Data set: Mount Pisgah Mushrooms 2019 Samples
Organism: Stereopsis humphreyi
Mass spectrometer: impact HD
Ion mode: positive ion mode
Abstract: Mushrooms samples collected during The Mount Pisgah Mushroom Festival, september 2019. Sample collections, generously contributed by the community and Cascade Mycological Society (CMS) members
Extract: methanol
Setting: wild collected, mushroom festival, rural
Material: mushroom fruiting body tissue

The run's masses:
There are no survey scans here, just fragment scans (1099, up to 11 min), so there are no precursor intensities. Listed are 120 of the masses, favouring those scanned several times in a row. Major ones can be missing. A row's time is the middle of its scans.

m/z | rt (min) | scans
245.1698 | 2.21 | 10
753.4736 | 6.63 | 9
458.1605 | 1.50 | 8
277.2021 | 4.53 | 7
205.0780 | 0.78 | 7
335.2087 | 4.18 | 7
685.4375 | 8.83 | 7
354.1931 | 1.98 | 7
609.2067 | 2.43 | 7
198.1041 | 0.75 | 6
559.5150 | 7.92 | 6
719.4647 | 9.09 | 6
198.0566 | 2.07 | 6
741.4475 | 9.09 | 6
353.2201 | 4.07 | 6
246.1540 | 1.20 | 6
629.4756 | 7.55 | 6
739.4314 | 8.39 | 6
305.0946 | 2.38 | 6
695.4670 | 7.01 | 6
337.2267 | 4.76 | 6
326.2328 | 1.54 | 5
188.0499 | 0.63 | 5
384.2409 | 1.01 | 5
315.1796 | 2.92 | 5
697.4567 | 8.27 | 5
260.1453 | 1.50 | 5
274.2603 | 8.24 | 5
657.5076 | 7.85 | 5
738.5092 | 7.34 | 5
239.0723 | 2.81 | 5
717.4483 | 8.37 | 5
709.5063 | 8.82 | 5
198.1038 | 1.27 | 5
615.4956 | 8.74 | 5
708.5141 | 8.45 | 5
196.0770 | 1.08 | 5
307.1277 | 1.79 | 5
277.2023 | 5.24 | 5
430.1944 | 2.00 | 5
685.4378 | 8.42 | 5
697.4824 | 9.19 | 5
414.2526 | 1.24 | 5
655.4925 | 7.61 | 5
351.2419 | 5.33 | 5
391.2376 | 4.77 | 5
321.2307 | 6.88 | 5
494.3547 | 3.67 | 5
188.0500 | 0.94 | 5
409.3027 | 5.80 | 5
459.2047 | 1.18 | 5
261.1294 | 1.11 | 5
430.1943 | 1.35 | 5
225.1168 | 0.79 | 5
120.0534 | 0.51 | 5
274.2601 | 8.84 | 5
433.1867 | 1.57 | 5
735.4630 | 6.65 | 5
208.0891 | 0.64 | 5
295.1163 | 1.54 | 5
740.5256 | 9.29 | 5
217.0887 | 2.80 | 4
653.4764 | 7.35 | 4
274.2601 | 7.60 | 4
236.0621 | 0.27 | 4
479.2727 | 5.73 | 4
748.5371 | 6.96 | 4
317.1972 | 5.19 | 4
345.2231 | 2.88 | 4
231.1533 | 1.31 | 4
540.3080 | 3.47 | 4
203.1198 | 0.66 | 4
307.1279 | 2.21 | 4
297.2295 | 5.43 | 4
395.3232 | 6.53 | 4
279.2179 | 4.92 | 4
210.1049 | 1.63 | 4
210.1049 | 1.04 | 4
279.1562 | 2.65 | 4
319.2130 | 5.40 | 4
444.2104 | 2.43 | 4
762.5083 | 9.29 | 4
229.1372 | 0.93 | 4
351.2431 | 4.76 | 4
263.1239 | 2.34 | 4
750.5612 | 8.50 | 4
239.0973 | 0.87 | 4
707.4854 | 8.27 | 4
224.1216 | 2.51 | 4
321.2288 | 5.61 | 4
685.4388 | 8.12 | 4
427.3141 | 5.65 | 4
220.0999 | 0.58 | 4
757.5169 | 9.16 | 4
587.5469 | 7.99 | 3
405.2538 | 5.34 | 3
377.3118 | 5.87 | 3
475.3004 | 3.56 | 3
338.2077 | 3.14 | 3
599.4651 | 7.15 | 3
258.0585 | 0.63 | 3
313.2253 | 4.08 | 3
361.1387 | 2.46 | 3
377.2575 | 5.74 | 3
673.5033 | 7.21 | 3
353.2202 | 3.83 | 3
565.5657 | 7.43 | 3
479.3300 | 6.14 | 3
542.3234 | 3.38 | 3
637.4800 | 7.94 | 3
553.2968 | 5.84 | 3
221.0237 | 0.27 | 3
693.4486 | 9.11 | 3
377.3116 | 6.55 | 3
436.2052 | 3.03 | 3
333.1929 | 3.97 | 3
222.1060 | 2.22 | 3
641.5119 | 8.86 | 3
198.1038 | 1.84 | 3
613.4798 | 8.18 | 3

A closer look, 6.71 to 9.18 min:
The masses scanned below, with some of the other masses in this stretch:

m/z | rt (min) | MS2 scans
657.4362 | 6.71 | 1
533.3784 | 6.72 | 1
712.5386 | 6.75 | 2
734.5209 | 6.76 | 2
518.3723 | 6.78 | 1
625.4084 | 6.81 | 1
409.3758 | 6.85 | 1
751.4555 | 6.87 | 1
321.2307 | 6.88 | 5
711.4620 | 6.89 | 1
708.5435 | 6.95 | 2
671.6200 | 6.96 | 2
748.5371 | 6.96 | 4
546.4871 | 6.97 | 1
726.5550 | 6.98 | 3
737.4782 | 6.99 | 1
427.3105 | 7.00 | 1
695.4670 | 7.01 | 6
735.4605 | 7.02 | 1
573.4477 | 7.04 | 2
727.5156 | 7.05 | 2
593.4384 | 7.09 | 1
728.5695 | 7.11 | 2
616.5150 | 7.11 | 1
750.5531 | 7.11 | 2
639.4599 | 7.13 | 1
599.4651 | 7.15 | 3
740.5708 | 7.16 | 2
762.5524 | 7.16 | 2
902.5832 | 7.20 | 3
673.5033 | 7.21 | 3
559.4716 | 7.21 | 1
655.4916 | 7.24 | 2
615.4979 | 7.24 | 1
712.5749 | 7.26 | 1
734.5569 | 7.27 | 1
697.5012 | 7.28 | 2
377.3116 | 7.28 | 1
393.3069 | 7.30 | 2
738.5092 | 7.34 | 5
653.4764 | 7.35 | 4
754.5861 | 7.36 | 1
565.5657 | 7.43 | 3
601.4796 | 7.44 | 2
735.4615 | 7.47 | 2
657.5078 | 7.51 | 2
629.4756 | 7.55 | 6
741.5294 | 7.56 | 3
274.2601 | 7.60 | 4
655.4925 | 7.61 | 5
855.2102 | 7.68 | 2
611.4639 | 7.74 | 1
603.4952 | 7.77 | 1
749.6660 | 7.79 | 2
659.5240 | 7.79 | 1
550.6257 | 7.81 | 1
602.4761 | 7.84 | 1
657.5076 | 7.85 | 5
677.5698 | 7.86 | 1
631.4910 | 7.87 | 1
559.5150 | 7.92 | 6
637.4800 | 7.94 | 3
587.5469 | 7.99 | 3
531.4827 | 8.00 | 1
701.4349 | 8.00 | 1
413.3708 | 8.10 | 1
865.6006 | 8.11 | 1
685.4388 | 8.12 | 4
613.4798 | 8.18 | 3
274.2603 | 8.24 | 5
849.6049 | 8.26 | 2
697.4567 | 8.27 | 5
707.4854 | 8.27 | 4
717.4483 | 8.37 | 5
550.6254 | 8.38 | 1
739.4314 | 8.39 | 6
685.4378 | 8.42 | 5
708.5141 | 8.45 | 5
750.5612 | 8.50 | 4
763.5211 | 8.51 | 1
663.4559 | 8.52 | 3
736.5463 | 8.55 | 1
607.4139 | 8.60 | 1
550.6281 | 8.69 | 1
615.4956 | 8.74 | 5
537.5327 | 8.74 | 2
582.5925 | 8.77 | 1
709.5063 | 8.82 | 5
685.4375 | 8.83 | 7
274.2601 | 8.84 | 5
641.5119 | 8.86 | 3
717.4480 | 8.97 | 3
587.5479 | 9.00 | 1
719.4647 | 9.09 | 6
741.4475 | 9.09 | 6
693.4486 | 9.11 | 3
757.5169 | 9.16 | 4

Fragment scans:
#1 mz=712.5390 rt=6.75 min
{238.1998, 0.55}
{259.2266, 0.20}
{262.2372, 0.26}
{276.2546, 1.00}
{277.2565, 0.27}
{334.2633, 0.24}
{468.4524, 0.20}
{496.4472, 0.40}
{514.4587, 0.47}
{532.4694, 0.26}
Likely the lipid HexCer 34:3;O3 (C40H73NO9, [M+H]+). Estimated probability 0.81.
Peak formulas, by exact mass: 276.2546 = C15H34NO3+ | 262.2372 = C14H32NO3+ | 259.2266 = C15H31O3+

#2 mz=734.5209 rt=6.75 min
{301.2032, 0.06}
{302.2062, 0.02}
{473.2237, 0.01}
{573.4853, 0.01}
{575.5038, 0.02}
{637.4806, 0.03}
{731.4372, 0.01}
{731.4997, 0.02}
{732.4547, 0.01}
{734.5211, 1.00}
Comes out with scan 1, and the two masses fit one molecule, C40H73NO9, as [M+H]+ there and [M+Na]+ here. Likely the lipid HexCer 34:3;O3 (C40H73NO9, [M+Na]+). This ion alone may not settle the call. Estimated probability 0.76.
Peak formulas, by exact mass: 734.5211 = C40H73NNaO9+ precursor | 301.2032 = C19H27NO2+•

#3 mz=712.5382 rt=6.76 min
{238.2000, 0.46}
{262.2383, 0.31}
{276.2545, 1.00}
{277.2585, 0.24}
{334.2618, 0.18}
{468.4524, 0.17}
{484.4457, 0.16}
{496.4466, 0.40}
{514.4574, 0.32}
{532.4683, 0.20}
Likely the lipid HexCer 34:3;O3 (C40H73NO9, [M+H]+). Estimated probability 0.81.
Peak formulas, by exact mass: 276.2545 = C15H34NO3+ | 262.2383 = C14H32NO3+

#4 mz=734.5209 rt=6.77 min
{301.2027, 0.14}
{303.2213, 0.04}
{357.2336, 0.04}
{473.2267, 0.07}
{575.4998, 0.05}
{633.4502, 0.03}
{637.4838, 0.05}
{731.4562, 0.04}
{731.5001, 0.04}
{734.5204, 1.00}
Elutes with scan 1, and together they fit one molecule, C40H73NO9, as [M+H]+ there and [M+Na]+ here. Likely the lipid HexCer 34:3;O3 (C40H73NO9, [M+Na]+). This ion alone may not settle the call. Estimated probability 0.76.
Peak formulas, by exact mass: 734.5204 = C40H73NNaO9+ precursor | 575.4998 = C35H68NaO4+

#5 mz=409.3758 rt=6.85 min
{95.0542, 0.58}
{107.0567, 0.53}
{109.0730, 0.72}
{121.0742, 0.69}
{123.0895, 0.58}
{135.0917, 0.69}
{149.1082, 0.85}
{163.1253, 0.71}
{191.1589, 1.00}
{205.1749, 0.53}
Fragments with one fitting formula: 135.0917 C8H11N2+. No formula scored well. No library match.

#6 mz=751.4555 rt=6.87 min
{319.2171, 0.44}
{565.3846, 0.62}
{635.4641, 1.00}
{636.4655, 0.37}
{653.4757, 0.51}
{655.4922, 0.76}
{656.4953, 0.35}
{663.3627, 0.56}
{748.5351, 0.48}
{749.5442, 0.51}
Best ion formula, uncertain: C39H69NaO10P+. This ion alone may not settle the call.

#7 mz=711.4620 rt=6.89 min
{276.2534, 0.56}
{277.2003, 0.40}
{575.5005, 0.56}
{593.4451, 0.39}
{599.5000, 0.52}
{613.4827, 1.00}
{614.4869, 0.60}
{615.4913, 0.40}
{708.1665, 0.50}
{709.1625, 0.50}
Neutral losses: H3PO4 to 613.4827. No formula scored well. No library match.

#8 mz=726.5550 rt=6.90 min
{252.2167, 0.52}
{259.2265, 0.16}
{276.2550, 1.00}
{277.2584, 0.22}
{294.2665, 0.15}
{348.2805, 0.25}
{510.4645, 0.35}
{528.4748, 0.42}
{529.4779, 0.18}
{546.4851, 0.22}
Best ion formula, uncertain: C41H76NO9+.

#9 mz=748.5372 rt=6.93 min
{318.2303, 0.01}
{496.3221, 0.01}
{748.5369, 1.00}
Tentatively the lipid HexCer 35:3;O3 (C41H75NO9, [M+Na]+). This ion alone may not settle the call. Estimated probability 0.57.
Peak formulas, by exact mass: 748.5369 = C41H75NNaO9+ precursor | 496.3221 = C25H47NNaO7+

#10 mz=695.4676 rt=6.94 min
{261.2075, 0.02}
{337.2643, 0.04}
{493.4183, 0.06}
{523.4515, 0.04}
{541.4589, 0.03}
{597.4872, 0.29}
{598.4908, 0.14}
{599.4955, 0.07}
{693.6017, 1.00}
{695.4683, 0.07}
Best ion formula, uncertain: C39H68O8P+. Much of the strong signal is not assigned to this ion.

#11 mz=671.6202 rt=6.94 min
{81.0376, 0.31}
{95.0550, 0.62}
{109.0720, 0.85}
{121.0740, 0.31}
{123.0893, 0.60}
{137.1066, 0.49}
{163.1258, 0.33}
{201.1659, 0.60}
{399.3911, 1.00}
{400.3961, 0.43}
Fragments with one fitting formula: 137.1066 C8H13N2+. No formula scored well. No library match.

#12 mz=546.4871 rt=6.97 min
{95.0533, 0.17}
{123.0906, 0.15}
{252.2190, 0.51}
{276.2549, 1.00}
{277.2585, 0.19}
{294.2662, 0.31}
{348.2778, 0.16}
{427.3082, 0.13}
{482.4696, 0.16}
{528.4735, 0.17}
Neutral losses: H2O to 528.4735, CH2O2 + H2O to 482.4696. No formula scored well. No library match.

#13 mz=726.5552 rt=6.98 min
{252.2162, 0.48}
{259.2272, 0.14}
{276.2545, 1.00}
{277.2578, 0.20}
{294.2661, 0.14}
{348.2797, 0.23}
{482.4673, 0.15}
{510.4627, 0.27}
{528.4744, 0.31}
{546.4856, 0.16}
Elutes with scan 9, and together they fit one molecule, C41H75NO9, as [M+Na]+ there and [M+H]+ here. That would make the ion C41H76NO9+.
Peak formulas, by exact mass: 348.2797 = C26H36+• | 276.2545 = C15H34NO3+ | 259.2272 = C15H31O3+

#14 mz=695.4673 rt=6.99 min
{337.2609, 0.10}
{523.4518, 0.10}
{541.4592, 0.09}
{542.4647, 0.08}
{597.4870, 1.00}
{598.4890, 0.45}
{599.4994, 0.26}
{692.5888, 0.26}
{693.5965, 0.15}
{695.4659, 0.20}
Best ion formula, uncertain: C39H68O8P+.

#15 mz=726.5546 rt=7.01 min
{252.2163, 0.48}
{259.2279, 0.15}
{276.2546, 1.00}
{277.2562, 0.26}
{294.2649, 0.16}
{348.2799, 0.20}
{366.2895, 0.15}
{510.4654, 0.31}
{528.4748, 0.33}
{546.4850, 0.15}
Appears at about the same time as scan 9, and the two masses fit one molecule, C41H75NO9, as [M+Na]+ there and [M+H]+ here. The ion is then C41H76NO9+.
Peak formulas, by exact mass: 348.2799 = C26H36+• | 276.2546 = C15H34NO3+ | 259.2279 = C15H31O3+

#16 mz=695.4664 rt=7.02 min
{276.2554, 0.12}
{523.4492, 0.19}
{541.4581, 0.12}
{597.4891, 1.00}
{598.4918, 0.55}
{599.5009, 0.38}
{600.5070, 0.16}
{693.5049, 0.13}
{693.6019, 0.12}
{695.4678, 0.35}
Best ion formula, uncertain: C39H68O8P+. Estimated probability 0.60.
Peak formulas, by exact mass: 695.4678 = C39H68O8P+ precursor | 599.5009 = C39H67O4+ (loss of HO4P) | 597.4891 = C39H65O4+ (loss of H3PO4)

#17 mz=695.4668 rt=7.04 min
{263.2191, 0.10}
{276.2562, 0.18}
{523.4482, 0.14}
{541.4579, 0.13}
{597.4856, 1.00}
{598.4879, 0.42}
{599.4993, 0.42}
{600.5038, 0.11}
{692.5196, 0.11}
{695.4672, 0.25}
Likely the lipid PA 34:2 (C37H69O8P, [M+Na]+). A better scan would help confirm this. Estimated probability 0.81.
Peak formulas, by exact mass: 695.4672 = C37H69NaO8P+ precursor | 599.4993 = C37H68NaO4+ (loss of HO4P) | 597.4856 = C37H66NaO4+ (loss of H3PO4) | 541.4579 = C34H62NaO3+

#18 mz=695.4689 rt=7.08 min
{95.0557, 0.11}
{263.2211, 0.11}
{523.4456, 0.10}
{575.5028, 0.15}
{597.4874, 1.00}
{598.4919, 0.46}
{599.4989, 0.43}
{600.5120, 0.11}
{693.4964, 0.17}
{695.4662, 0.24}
Tentatively the lipid PA 36:5 (C39H67O8P, [M+H]+). A better scan would help confirm this. Estimated probability 0.69.
Peak formulas, by exact mass: 695.4662 = C39H68O8P+ precursor | 600.5120 = C39H68O4+• | 597.4874 = C39H65O4+ (loss of H3PO4) | 575.5028 = C37H67O4+ | 263.2211 = C14H31O4+

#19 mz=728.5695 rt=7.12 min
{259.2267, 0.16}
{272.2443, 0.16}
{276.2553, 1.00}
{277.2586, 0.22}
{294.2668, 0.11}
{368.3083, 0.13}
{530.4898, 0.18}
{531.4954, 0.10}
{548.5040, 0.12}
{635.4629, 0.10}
Best ion formula, uncertain: C41H78NO9+. A better scan would help confirm this.

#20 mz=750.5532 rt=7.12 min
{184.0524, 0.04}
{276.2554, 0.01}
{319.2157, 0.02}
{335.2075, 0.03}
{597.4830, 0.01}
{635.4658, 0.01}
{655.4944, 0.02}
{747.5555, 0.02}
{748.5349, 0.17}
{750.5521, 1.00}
Best ion formula, uncertain: C41H77NNaO9+. A better scan would help confirm this.

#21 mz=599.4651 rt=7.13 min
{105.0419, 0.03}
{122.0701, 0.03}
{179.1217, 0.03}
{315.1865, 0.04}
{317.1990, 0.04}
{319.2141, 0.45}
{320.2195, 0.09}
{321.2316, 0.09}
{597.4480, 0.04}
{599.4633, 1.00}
Tentative formulas, best first: C33H63N2O7+ 0.23. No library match.

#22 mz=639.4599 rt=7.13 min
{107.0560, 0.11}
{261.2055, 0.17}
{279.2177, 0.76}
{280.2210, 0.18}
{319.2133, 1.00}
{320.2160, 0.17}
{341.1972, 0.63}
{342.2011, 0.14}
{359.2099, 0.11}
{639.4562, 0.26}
No formula scored well. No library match.

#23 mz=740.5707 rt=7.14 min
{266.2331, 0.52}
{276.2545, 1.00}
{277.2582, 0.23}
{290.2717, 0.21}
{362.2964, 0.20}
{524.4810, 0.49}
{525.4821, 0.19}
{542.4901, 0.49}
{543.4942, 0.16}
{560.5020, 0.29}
No formula scored well. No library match.

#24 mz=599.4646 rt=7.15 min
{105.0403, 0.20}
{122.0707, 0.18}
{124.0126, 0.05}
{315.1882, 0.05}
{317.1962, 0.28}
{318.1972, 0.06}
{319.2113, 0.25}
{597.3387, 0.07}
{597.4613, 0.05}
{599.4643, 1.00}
Fragments with one fitting formula: 122.0707 C6H8N3+. No formula scored well. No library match.

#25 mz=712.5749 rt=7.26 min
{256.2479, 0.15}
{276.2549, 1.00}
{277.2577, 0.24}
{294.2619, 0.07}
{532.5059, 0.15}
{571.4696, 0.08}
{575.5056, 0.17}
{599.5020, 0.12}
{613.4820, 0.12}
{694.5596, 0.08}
Best ion formula, uncertain: C41H78NO8+.

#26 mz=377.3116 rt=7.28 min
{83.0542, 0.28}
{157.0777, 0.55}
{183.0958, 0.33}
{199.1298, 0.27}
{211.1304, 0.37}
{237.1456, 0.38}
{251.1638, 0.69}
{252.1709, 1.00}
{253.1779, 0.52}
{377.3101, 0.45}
No formula scored well. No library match.

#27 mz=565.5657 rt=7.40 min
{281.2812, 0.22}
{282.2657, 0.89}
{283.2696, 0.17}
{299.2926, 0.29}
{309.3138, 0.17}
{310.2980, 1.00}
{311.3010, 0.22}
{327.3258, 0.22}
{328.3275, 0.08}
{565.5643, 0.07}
Tentative formulas, best first: C36H73N2O2+ 0.09. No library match.

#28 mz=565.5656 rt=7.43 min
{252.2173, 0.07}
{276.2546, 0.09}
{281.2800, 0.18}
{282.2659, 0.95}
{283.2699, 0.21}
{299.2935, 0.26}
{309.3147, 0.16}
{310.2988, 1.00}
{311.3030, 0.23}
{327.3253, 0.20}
Tentative formulas, best first: C36H73N2O2+ 0.12. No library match.

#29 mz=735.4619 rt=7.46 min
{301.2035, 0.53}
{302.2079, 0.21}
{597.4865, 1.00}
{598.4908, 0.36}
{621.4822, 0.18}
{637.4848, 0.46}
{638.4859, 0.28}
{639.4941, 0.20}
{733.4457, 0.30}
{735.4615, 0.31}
Neutral losses: H3PO4 to 637.4848. No formula scored well. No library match.

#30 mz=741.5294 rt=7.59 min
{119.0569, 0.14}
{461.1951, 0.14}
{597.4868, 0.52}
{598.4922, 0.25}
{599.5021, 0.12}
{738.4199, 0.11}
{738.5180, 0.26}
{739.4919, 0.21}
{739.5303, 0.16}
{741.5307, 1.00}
No formula scored well. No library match.

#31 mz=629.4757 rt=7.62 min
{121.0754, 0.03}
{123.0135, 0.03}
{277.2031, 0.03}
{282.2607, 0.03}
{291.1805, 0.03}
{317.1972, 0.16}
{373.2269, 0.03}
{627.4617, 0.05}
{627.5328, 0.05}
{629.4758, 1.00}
Fragments with one fitting formula: 121.0754 C7H9N2+. No formula scored well. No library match.

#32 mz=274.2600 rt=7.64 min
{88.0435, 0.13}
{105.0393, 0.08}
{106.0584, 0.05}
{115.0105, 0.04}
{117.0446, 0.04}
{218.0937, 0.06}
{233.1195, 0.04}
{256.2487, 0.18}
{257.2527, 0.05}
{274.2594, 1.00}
Neutral losses: H2O to 256.2487. No formula scored well. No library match.

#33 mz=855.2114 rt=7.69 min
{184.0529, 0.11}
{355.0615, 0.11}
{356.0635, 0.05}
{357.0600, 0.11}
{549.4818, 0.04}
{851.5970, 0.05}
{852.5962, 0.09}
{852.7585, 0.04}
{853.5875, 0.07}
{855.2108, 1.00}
Best ion formula, uncertain: C42H40NaO18+.

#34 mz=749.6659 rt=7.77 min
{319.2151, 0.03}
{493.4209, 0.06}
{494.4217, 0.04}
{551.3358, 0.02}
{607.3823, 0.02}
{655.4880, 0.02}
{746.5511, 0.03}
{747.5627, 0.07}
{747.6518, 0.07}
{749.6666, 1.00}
Best ion formula, uncertain: C47H89O6+.

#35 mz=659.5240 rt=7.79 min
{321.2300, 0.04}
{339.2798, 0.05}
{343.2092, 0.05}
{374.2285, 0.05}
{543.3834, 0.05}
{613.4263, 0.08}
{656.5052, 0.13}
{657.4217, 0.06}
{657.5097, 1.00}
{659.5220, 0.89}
Ion formula C39H72NaO6+; adduct and structure open. A better scan would help confirm this.

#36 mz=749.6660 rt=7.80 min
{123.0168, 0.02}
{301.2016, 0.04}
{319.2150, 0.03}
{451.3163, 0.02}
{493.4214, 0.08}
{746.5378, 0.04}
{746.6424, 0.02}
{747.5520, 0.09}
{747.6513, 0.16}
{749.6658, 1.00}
Best ion formula, uncertain: C47H89O6+.

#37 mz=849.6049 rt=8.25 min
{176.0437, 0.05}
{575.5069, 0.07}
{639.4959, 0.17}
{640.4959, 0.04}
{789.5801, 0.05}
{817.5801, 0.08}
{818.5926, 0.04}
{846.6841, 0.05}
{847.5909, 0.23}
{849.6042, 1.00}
Neutral losses: CH4O to 817.5801, C2H4O2 to 789.5801. No formula scored well. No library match.

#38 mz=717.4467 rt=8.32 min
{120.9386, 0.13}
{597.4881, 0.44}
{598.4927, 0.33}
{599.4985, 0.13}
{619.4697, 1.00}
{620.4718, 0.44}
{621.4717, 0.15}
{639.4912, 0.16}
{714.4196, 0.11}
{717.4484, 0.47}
Likely the lipid PA 36:5 (C39H67O8P, [M+Na]+). Estimated probability 0.80.
Peak formulas, by exact mass: 717.4484 = C39H67NaO8P+ precursor | 619.4697 = C39H64NaO4+ (loss of H3PO4) | 598.4927 = C37H67NaO4+• | 597.4881 = C37H66NaO4+

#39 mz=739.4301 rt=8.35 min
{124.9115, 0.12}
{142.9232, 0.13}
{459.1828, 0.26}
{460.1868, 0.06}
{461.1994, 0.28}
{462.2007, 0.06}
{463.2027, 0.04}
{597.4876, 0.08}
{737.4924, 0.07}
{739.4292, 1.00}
Appears at about the same time as scan 38, and the two masses fit one molecule, C39H67O8P, as [M+Na]+ there and [M+2Na-H]+ here. From this scan alone: No formula scored well. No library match.

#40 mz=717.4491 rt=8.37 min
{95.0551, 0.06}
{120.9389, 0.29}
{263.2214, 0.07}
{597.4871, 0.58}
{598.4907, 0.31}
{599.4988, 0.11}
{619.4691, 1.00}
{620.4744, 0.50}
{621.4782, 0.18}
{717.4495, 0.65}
Likely the lipid PA 36:5 (C39H67O8P, [M+Na]+). A better scan would help confirm this. Estimated probability 0.77.
Peak formulas, by exact mass: 717.4495 = C39H67NaO8P+ precursor | 620.4744 = C39H65NaO4+• | 619.4691 = C39H64NaO4+ (loss of H3PO4) | 598.4907 = C37H67NaO4+• | 597.4871 = C37H66NaO4+ | 263.2214 = C14H31O4+

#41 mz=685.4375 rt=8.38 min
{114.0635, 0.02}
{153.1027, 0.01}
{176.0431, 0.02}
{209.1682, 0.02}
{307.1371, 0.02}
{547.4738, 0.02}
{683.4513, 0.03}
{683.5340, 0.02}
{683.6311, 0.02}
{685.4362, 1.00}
Best ion formula, uncertain: C42H63NaO4P+. This ion alone may not settle the call.

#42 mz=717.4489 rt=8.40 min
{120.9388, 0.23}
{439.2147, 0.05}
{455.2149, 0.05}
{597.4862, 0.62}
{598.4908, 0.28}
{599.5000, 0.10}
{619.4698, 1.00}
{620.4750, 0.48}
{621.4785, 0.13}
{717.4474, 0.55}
Likely the lipid PA 36:5 (C39H67O8P, [M+Na]+). Estimated probability 0.82.
Peak formulas, by exact mass: 717.4474 = C39H67NaO8P+ precursor | 619.4698 = C39H64NaO4+ (loss of H3PO4) | 597.4862 = C37H66NaO4+ | 455.2149 = C21H37NaO7P+

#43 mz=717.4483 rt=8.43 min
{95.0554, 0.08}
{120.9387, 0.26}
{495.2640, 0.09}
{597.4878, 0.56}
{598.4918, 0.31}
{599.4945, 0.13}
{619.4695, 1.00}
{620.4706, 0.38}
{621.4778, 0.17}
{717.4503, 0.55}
Likely the lipid PA 36:5 (C39H67O8P, [M+Na]+). Estimated probability 0.82.
Peak formulas, by exact mass: 717.4503 = C39H67NaO8P+ precursor | 619.4695 = C39H64NaO4+ (loss of H3PO4) | 598.4918 = C37H67NaO4+• | 597.4878 = C37H66NaO4+

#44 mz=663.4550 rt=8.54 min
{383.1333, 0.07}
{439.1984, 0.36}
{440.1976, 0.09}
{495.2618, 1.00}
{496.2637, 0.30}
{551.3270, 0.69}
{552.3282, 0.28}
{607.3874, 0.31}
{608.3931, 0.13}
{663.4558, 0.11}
Best ion formula, uncertain: C42H64O4P+. This ion alone may not settle the call.

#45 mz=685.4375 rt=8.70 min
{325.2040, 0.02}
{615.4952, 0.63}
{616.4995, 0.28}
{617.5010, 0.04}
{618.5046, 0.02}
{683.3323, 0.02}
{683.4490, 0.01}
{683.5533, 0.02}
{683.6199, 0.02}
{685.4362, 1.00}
Best ion formula, uncertain: C42H63NaO4P+. This ion alone may not settle the call.

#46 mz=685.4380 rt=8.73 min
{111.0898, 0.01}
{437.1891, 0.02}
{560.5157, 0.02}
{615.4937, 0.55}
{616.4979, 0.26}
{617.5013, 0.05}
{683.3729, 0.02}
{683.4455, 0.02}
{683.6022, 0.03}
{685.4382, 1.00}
Best ion formula, uncertain: C42H63NaO4P+. This ion alone may not settle the call.

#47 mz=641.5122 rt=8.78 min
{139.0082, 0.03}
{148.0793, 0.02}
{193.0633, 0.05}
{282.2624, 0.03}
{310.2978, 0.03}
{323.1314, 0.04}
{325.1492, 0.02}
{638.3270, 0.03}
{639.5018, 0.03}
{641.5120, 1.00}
Best ion formula, uncertain: C39H70NaO5+. A better scan would help confirm this.

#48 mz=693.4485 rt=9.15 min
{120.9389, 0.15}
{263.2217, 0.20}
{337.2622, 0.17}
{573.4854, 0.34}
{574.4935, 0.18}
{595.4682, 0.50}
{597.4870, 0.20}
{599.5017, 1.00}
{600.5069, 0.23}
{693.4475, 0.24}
Ion formula C37H67NaO8P+; adduct and structure open.

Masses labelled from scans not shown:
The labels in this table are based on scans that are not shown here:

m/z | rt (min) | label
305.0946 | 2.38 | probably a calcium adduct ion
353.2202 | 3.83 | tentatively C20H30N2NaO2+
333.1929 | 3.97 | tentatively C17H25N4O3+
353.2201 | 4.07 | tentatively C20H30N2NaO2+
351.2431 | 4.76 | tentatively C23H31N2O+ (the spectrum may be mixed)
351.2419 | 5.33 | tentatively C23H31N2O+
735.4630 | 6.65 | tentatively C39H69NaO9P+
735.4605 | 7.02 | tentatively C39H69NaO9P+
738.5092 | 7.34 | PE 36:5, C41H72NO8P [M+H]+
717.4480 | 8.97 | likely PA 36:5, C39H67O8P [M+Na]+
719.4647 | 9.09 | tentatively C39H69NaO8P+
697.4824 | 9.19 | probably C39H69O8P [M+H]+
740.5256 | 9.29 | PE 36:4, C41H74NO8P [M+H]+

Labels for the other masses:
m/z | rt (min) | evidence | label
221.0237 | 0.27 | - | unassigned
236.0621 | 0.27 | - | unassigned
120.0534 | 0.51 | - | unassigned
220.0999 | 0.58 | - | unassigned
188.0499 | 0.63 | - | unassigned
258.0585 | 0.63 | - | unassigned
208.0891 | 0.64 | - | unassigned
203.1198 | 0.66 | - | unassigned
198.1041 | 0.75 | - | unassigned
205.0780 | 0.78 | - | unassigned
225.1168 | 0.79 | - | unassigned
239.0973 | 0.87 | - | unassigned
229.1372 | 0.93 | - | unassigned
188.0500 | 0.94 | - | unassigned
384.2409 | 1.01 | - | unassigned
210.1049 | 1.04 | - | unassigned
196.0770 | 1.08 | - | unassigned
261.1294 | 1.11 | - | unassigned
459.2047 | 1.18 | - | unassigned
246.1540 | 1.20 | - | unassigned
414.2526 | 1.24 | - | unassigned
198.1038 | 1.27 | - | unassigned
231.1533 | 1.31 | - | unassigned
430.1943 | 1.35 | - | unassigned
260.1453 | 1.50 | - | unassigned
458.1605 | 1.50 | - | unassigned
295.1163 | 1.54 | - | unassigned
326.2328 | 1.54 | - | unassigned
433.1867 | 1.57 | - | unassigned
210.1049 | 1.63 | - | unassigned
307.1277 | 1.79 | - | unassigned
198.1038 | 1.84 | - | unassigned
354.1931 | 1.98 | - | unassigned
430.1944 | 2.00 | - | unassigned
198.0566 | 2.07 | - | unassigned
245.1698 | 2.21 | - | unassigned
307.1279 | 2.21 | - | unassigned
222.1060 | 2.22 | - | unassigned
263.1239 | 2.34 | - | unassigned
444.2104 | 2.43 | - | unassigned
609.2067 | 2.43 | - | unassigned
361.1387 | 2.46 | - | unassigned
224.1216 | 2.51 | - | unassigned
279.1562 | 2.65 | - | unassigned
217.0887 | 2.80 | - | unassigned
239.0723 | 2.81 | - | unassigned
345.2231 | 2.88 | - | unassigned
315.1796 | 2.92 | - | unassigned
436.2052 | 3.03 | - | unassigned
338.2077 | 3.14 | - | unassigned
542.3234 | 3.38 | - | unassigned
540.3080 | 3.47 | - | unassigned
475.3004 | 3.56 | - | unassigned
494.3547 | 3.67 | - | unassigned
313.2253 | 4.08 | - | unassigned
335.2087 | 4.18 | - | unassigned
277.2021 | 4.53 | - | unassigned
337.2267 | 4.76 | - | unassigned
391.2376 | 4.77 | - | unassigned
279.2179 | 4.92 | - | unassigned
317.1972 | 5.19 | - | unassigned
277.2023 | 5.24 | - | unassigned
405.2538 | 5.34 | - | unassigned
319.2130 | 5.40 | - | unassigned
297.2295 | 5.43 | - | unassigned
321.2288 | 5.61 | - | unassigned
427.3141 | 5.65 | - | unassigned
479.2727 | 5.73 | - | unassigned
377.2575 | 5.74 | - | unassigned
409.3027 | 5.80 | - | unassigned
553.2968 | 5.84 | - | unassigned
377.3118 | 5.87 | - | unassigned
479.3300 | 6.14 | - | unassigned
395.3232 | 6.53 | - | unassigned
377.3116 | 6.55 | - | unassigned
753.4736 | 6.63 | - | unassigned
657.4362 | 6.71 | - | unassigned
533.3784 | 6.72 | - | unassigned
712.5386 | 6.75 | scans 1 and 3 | likely HexCer 34:3;O3, C40H73NO9 [M+H]+
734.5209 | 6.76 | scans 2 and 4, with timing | probably [M+Na]+ of the molecule that gives 712.5386 (likely HexCer 34:3;O3)
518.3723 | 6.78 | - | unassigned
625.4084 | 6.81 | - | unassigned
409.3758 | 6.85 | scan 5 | unassigned
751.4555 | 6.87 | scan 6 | tentatively C39H69NaO10P+
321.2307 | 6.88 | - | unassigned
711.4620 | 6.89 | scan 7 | unassigned
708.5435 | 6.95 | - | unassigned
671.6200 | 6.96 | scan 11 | unassigned
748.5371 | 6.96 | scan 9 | tentatively HexCer 35:3;O3, C41H75NO9 [M+Na]+
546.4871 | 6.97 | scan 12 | unassigned
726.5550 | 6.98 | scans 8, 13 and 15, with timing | probably [M+H]+ of the molecule that gives 748.5371 (tentatively HexCer 35:3;O3)
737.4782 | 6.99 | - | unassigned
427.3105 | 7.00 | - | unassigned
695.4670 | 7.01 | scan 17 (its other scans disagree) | likely PA 34:2, C37H69O8P [M+Na]+
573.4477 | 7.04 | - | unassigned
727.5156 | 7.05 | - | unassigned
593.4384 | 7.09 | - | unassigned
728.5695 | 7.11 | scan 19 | tentatively C41H78NO9+
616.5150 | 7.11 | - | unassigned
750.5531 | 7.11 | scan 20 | tentatively C41H77NNaO9+
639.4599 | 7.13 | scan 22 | unassigned
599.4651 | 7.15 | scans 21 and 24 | unassigned
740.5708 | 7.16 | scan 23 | unassigned
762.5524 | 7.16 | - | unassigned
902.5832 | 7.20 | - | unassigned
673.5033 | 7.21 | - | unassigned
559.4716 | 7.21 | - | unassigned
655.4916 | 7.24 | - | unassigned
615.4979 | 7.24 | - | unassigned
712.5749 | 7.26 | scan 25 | tentatively C41H78NO8+
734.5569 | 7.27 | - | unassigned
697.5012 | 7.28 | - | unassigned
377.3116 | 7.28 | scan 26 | unassigned
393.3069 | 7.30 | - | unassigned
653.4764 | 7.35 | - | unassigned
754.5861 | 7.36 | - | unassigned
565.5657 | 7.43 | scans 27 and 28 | unassigned
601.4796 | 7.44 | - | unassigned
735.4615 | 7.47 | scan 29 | unassigned
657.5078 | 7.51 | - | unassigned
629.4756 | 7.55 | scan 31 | unassigned
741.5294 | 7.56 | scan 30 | unassigned
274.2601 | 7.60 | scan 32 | unassigned
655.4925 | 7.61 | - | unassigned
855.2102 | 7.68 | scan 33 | tentatively C42H40NaO18+
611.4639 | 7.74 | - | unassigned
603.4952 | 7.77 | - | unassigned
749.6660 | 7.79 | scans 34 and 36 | tentatively C47H89O6+
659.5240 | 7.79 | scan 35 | probably C39H72NaO6+
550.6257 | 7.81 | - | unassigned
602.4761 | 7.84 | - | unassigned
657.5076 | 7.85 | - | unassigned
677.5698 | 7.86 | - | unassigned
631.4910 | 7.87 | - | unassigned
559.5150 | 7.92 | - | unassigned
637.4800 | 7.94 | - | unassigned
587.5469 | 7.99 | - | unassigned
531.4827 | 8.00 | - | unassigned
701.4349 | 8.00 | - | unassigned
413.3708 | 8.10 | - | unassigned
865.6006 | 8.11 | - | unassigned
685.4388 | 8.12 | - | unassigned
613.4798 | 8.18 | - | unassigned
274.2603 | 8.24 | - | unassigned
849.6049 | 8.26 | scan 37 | unassigned
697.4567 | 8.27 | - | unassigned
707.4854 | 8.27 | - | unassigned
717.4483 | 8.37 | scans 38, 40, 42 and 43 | likely PA 36:5, C39H67O8P [M+Na]+
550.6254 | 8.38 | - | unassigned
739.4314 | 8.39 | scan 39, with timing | probably [M+2Na-H]+ of the molecule that gives 717.4483 (likely PA 36:5)
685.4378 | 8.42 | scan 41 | tentatively C42H63NaO4P+
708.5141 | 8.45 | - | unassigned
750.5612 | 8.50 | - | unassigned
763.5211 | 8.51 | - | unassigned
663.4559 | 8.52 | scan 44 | tentatively C42H64O4P+
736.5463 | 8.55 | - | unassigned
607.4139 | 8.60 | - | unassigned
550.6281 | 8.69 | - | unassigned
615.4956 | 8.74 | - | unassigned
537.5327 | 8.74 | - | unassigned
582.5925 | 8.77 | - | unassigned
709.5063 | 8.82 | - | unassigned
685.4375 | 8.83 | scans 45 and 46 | tentatively C42H63NaO4P+
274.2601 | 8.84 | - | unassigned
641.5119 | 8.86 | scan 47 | tentatively C39H70NaO5+
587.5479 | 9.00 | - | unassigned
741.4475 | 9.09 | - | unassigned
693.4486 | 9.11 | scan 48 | probably C37H67NaO8P+
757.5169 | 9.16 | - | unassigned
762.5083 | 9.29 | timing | probably [M+Na]+ of the molecule that gives 740.5256 (PE 36:4)

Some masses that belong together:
- At 6.75 min, 2 masses probably come from one molecule, likely HexCer 34:3;O3 (C40H73NO9): 712.5386 [M+H]+ and 734.5209 [M+Na]+.
- At 6.96 min, 2 masses probably come from one molecule, tentatively HexCer 35:3;O3 (C41H75NO9): 748.5371 [M+Na]+ and 726.5550 [M+H]+.
- At 8.37 min, 2 masses probably come from one molecule, likely PA 36:5 (C39H67O8P): 717.4483 [M+Na]+ and 739.4314 [M+2Na-H]+.
- At 9.29 min, 2 masses probably come from one molecule, PE 36:4 (C41H74NO8P): 740.5256 [M+H]+ and 762.5083 [M+Na]+.